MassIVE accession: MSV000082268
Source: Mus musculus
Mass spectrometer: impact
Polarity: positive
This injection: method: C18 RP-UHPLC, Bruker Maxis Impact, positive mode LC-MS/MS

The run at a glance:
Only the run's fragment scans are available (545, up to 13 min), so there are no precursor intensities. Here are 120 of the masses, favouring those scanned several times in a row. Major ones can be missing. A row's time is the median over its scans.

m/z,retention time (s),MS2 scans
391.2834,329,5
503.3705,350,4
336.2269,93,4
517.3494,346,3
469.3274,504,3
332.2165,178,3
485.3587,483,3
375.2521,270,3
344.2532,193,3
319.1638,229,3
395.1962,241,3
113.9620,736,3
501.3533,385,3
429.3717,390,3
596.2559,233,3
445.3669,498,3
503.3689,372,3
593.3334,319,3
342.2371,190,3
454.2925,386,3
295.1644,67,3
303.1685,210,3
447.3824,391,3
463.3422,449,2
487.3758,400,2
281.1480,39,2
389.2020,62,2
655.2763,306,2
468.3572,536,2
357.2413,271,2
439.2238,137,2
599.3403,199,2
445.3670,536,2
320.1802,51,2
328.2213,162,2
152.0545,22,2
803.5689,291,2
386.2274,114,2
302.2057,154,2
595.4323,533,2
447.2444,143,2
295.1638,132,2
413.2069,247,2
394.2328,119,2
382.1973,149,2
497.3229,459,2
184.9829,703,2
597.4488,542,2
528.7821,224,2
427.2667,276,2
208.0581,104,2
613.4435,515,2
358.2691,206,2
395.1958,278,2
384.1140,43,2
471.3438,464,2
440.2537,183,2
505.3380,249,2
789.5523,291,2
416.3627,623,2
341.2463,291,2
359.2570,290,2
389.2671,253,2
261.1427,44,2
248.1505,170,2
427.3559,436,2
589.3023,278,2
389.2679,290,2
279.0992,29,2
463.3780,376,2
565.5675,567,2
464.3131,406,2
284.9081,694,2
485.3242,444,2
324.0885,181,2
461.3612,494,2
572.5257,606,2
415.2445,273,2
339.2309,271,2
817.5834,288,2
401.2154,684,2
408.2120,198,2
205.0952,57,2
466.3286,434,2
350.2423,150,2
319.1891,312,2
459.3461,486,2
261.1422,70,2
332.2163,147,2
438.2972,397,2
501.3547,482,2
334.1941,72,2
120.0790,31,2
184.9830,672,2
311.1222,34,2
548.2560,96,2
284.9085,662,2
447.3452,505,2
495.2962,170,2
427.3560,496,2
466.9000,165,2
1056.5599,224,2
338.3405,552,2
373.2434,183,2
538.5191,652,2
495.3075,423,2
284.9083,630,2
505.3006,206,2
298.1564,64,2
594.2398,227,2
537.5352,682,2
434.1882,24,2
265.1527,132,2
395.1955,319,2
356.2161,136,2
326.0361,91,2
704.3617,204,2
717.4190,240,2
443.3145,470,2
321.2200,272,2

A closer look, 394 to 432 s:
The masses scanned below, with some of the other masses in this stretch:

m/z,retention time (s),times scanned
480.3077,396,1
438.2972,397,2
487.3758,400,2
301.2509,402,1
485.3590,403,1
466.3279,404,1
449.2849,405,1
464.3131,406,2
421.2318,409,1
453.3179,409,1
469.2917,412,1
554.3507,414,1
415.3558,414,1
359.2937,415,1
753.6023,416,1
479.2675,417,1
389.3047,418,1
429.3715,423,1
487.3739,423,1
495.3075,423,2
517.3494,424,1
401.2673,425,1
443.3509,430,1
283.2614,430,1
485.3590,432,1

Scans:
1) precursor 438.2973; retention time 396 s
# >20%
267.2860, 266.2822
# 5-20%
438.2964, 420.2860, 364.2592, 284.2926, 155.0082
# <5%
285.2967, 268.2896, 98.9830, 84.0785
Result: LPE O-16:1, C21H44NO6P, [M+H]+ (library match).
Peak assignments: 438.2964: C21H45NO6P+ (precursor); 420.2860: C21H43NO5P+ (H2O lost); 364.2592: C18H39NO4P+ (C3H6O2 lost); 284.2926: C18H38NO+; 266.2822: C18H36N+; 155.0082: C3H8O5P+; 98.9830: H4O4P+; 84.0785: C5H10N+

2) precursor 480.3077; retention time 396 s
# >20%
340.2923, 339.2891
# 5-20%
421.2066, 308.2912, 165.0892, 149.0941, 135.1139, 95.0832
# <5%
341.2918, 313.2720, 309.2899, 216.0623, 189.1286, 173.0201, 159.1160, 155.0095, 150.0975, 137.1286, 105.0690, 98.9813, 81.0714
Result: [M+H]+ of LPE 18:1, C23H46NO7P (rule-based lipid annotation).
Peak assignments: 339.2891: C21H39O3+; 308.2912: C20H38NO+; 165.0892: C10H13O2+; 149.0941: C10H13O+; 135.1139: C10H15+; 95.0832: C7H11+

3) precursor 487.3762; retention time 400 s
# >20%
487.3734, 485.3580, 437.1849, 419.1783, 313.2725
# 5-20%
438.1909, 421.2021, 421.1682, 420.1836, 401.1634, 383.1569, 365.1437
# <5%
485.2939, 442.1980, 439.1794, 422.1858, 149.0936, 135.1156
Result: Ion formula probably C29H52NaO4+. Another ion of the same compound would help confirm this.

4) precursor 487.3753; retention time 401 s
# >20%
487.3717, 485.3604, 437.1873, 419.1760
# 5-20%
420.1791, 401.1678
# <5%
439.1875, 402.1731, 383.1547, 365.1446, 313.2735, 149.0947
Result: Ion formula probably C29H52NaO4+. Another ion of the same compound would help confirm this.

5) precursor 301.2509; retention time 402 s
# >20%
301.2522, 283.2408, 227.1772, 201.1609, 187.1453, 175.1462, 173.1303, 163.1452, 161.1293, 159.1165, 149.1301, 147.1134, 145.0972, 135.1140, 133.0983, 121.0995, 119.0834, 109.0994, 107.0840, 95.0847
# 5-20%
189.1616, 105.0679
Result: The ion is C21H33O+. (p = 1.00).
Peak assignments: 301.2522: C21H33O+ (precursor); 283.2408: C21H31+ (H2O lost); 227.1772: C17H23+ (C4H10O lost); 201.1609: C15H21+; 189.1616: C14H21+; 187.1453: C14H19+; 175.1462: C13H19+; 173.1303: C13H17+; 163.1452: C12H19+; 161.1293: C12H17+; 159.1165: C12H15+; 149.1301: C11H17+; 135.1140: C10H15+; 133.0983: C10H13+; 121.0995: C9H13+; 119.0834: C9H11+; 109.0994: C8H13+; 107.0840: C8H11+; 105.0679: C8H9+; 95.0847: C7H11+

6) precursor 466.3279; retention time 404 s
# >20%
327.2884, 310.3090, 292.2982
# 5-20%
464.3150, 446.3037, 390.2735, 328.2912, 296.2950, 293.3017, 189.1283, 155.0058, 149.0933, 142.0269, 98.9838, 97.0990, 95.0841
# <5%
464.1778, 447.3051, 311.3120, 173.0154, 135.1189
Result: Likely the lipid LPE O-18:1 (C23H48NO6P, [M+H]+). (p = 0.87).
Peak assignments: 390.2735: C20H41NO4P+ (C3H8O2 lost); 327.2884: C20H39O3+; 310.3090: C20H40NO+; 292.2982: C20H38N+; 149.0933: C10H13O+; 98.9838: H4O4P+; 97.0990: C7H13+; 95.0841: C7H11+

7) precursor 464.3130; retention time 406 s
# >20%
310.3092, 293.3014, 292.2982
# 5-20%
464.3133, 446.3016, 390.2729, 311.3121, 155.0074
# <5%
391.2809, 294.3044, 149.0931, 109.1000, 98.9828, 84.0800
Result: C23H47NO6P+; most likely C23H46NO6P as [M+H]+. No structure assigned. (p = 0.99).
Peak assignments: 464.3133: C23H47NO6P+ (precursor); 446.3016: C23H45NO5P+ (H2O lost); 390.2729: C20H41NO4P+ (C3H6O2 lost); 310.3092: C20H40NO+; 292.2982: C20H38N+; 155.0074: C3H8O5P+
Candidates for C23H46NO6P [M+H]+, with the chance of each: CCCCCC=CCC=CCCCCCCCCNCCOP(=O)(O)OCC(O)CO (in silico) 14%; none of these 86%

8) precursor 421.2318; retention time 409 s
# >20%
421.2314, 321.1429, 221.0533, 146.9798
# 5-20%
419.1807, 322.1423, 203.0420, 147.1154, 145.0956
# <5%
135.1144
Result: C18H39NaO7P+; most likely C18H39O7P as [M+Na]+. No structure assigned. (p = 0.98). Class: Organic phosphoric acids and derivatives.
Peak assignments: 421.2314: C18H39NaO7P+ (precursor); 321.1429: C12H27NaO6P+; 203.0420: C6H13NaO4P+; 147.1154: C11H15+; 146.9798: C2H5NaO4P+
Candidates for C18H39O7P [M+Na]+, with the chance of each: Tri(butoxyethyl)phosphate, CCCCOCCOP(=O)(OCCOCCCC)OCCOCCCC 17%; none of these 83%

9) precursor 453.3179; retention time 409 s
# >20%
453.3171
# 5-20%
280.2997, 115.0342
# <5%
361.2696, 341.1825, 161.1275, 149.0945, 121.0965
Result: C24H46NaO6+; most likely C24H46O6 as [M+Na]+. No structure assigned. A better scan would help confirm this. (p = 0.92).
Peak assignments: 453.3171: C24H46NaO6+ (precursor); 149.0945: C10H13O+; 115.0342: C3H8NaO3+

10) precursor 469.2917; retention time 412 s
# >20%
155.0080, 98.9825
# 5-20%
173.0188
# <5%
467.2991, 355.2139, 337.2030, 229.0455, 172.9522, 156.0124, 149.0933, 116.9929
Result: Appears at about the same time as scan 9, and the two masses fit one molecule, C24H46O6, as [M+Na]+ there and [M+K]+ here. Going by this scan only: A weak lead: LPG O-16:1, C22H45O8P, [M+H]+. (p = 0.69).
Peak assignments: 173.0188: C3H10O6P+; 155.0080: C3H8O5P+; 98.9825: H4O4P+

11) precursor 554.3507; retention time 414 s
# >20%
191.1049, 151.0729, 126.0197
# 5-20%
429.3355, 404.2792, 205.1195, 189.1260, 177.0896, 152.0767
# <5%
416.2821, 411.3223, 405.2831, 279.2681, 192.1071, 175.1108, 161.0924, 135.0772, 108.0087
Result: C30H52NO6S+; most likely C30H51NO6S as [M+H]+. No structure assigned. (p = 0.94). Class: Prenol lipids.
Peak assignments: 205.1195: C13H17O2+; 191.1049: C12H15O2+; 189.1260: C13H17O+; 177.0896: C11H13O2+; 175.1108: C12H15O+; 151.0729: C9H11O2+; 126.0197: C2H8NO3S+
Candidates for C30H51NO6S [M+H]+, with the chance of each: Cc1c(O)cc2c(c1C)OC(C)(CCCC(C)CCCC(C)CCCC(C)C(=O)NCCS(=O)(=O)O)CC2 (in silico) 20%; none of these 80%

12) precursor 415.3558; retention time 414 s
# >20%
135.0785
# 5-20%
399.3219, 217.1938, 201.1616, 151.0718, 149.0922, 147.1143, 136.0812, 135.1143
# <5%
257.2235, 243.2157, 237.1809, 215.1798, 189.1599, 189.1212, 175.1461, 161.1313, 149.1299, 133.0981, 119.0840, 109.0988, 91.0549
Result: Tentative formulas, best first: C28H47O2+ 0.71. If C28H47O2+: assigned product ions: 399.3219 C27H43O2+, 257.2235 C19H29+, 237.1809 C15H25O2+, 217.1938 C16H25+, 201.1616 C15H21+, 189.1599 C14H21+, 175.1461 C13H19+, 161.1313 C12H17+, 149.1299 C11H17+, 147.1143 C11H15+, 135.1143 C10H15+, 135.0785 C9H11O+, 119.0840 C9H11+, 109.0988 C8H13+, 91.0549 C7H7+.

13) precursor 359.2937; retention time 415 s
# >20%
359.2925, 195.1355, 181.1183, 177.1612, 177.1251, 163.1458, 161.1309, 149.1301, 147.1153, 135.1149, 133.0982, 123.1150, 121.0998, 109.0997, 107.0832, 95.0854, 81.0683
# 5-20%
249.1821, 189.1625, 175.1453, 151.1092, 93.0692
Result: The ion is C24H39O2+. (p = 1.00). Class: Steroids and steroid derivatives.
Peak assignments: 359.2925: C24H39O2+ (precursor); 249.1821: C16H25O2+; 195.1355: C12H19O2+; 189.1625: C14H21+; 177.1612: C13H21+; 177.1251: C12H17O+; 175.1453: C13H19+; 163.1458: C12H19+; 161.1309: C12H17+; 151.1092: C10H15O+; 149.1301: C11H17+; 147.1153: C11H15+; 135.1149: C10H15+; 123.1150: C9H15+; 121.0998: C9H13+; 109.0997: C8H13+; 107.0832: C8H11+; 95.0854: C7H11+; 93.0692: C7H9+; 81.0683: C6H9+

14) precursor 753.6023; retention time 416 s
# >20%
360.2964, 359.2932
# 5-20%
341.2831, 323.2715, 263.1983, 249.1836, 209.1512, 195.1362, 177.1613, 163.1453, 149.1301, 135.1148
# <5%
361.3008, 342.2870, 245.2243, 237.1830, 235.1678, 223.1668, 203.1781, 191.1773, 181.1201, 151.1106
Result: The ion is C48H81O6+. (p = 1.00). Class: Steroids and steroid derivatives.
Peak assignments: 359.2932: C24H39O2+; 341.2831: C24H37O+; 323.2715: C24H35+; 263.1983: C17H27O2+; 249.1836: C16H25O2+; 209.1512: C13H21O2+; 195.1362: C12H19O2+; 181.1201: C11H17O2+; 177.1613: C13H21+; 163.1453: C12H19+; 149.1301: C11H17+; 135.1148: C10H15+

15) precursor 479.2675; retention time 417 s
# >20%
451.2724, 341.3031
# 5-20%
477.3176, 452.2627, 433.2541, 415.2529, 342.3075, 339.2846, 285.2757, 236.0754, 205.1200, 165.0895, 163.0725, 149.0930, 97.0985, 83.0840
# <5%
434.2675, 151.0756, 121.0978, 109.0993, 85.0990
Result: Neutral losses: CO to 451.2724. Low-mass fragments fit 83.0840 C6H11+.

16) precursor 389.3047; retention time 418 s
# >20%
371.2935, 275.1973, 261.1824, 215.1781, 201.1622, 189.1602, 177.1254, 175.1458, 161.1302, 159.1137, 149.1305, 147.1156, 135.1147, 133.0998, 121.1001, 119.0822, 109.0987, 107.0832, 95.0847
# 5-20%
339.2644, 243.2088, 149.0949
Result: The ion is C25H41O3+. (p = 1.00).
Peak assignments: 371.2935: C25H39O2+ (H2O lost); 339.2644: C24H35O+; 275.1973: C18H27O2+; 261.1824: C17H25O2+; 243.2088: C18H27+; 215.1781: C16H23+; 201.1622: C15H21+; 189.1602: C14H21+; 177.1254: C12H17O+; 175.1458: C13H19+; 161.1302: C12H17+; 159.1137: C12H15+; 149.1305: C11H17+; 149.0949: C10H13O+; 147.1156: C11H15+; 135.1147: C10H15+; 133.0998: C10H13+; 121.1001: C9H13+; 109.0987: C8H13+; 107.0832: C8H11+; 95.0847: C7H11+

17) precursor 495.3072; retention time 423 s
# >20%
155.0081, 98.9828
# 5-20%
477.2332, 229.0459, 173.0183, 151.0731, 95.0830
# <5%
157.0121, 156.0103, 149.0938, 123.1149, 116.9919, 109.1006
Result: C24H48O8P+; most likely C24H47O8P as [M+H]+. No structure assigned. (p = 0.95). Class: Glycerophospholipids.
Peak assignments: 173.0183: C3H10O6P+; 155.0081: C3H8O5P+; 151.0731: C9H11O2+; 149.0938: C10H13O+; 98.9828: H4O4P+; 95.0830: C7H11+

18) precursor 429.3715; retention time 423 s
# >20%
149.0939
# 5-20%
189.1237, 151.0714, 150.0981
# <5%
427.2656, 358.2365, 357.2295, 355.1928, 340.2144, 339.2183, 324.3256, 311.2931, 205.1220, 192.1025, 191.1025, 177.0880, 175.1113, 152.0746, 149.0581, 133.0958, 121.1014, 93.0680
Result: Ion formula probably C29H49O2+. A better scan would help confirm this. (p = 0.74).
Peak assignments: 189.1237: C13H17O+; 149.0939: C10H13O+

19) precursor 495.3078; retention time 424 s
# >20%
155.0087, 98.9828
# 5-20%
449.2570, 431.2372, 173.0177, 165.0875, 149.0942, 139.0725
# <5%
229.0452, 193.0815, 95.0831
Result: C24H48O8P+; most likely C24H47O8P as [M+H]+. No structure assigned. (p = 0.95). Class: Glycerophospholipids.
Peak assignments: 173.0177: C3H10O6P+; 155.0087: C3H8O5P+; 149.0942: C10H13O+; 139.0725: C8H11O2+; 98.9828: H4O4P+

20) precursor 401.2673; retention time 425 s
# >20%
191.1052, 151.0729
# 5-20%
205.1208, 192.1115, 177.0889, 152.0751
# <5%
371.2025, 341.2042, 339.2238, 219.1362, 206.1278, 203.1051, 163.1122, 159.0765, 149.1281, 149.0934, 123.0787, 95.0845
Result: [M+H]+ of C25H36O4; best candidate, uncertain: 11'-carboxy-gamma-tocotrienol, CC(=CCCC1(C)CCc2cc(O)c(C)c(C)c2O1)CCC=C(C)CCC(=O)O. (p = 0.53).
Peak assignments: 205.1208: C13H17O2+; 191.1052: C12H15O2+; 177.0889: C11H13O2+; 151.0729: C9H11O2+; 149.0934: C10H13O+
Candidates for C25H36O4 [M+H]+, with the chance of each: 11'-carboxy-gamma-tocotrienol, CC(=CCCC1(C)CCc2cc(O)c(C)c(C)c2O1)CCC=C(C)CCC(=O)O 53%; none of these 47%

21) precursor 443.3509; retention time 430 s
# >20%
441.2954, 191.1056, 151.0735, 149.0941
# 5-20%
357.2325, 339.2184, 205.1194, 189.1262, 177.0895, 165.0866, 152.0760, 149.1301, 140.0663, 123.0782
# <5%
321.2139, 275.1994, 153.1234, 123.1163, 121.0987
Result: C29H47O3+; most likely C29H46O3 as [M+H]+. No structure assigned. (p = 0.78). Class: Prenol lipids.
Peak assignments: 275.1994: C18H27O2+; 205.1194: C13H17O2+; 191.1056: C12H15O2+; 189.1262: C13H17O+; 177.0895: C11H13O2+; 151.0735: C9H11O2+; 149.1301: C11H17+; 149.0941: C10H13O+; 123.1163: C9H15+; 123.0782: C8H11O+; 121.0987: C9H13+

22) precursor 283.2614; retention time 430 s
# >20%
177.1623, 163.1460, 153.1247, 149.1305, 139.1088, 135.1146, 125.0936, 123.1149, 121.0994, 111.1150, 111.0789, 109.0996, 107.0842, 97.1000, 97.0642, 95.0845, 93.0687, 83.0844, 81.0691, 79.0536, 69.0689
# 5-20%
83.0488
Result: The ion is C18H35O2+. (p = 1.00). Class: Fatty Acyls.
Peak assignments: 153.1247: C10H17O+; 149.1305: C11H17+; 139.1088: C9H15O+; 135.1146: C10H15+; 125.0936: C8H13O+; 123.1149: C9H15+; 121.0994: C9H13+; 111.1150: C8H15+; 111.0789: C7H11O+; 109.0996: C8H13+; 107.0842: C8H11+; 97.1000: C7H13+; 97.0642: C6H9O+; 95.0845: C7H11+; 93.0687: C7H9+; 83.0844: C6H11+; 83.0488: C5H7O+; 81.0691: C6H9+; 79.0536: C6H7+; 69.0689: C5H9+

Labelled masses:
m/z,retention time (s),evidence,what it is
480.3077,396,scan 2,"LPE 18:1, C23H46NO7P [M+H]+"
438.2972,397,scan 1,"putatively LPE O-16:1, C21H44NO6P [M+H]+"
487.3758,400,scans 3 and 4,tentatively C29H52NaO4+
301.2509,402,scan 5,C21H33O+
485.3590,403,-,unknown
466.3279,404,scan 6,"likely LPE O-18:1, C23H48NO6P [M+H]+"
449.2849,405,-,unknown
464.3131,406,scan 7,probably C23H46NO6P [M+H]+
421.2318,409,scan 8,probably C18H39O7P [M+Na]+
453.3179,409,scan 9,probably C24H46O6 [M+Na]+
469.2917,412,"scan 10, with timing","tentatively LPG O-16:1, C22H45O8P [M+H]+, though it may just be [M+K]+ of the molecule that gives 453.3179 (C24H46O6)"
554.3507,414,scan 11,probably C30H51NO6S [M+H]+
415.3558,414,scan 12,unknown
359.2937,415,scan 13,C24H39O2+
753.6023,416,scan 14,C48H81O6+
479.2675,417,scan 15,unknown
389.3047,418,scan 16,C25H41O3+
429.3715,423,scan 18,tentatively C29H49O2+
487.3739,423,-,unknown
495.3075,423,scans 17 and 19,probably C24H47O8P [M+H]+
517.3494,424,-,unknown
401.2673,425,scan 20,"tentatively 11'-carboxy-gamma-tocotrienol, C25H36O4 [M+H]+"
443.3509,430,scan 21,probably C29H46O3 [M+H]+
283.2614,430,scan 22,C18H35O2+
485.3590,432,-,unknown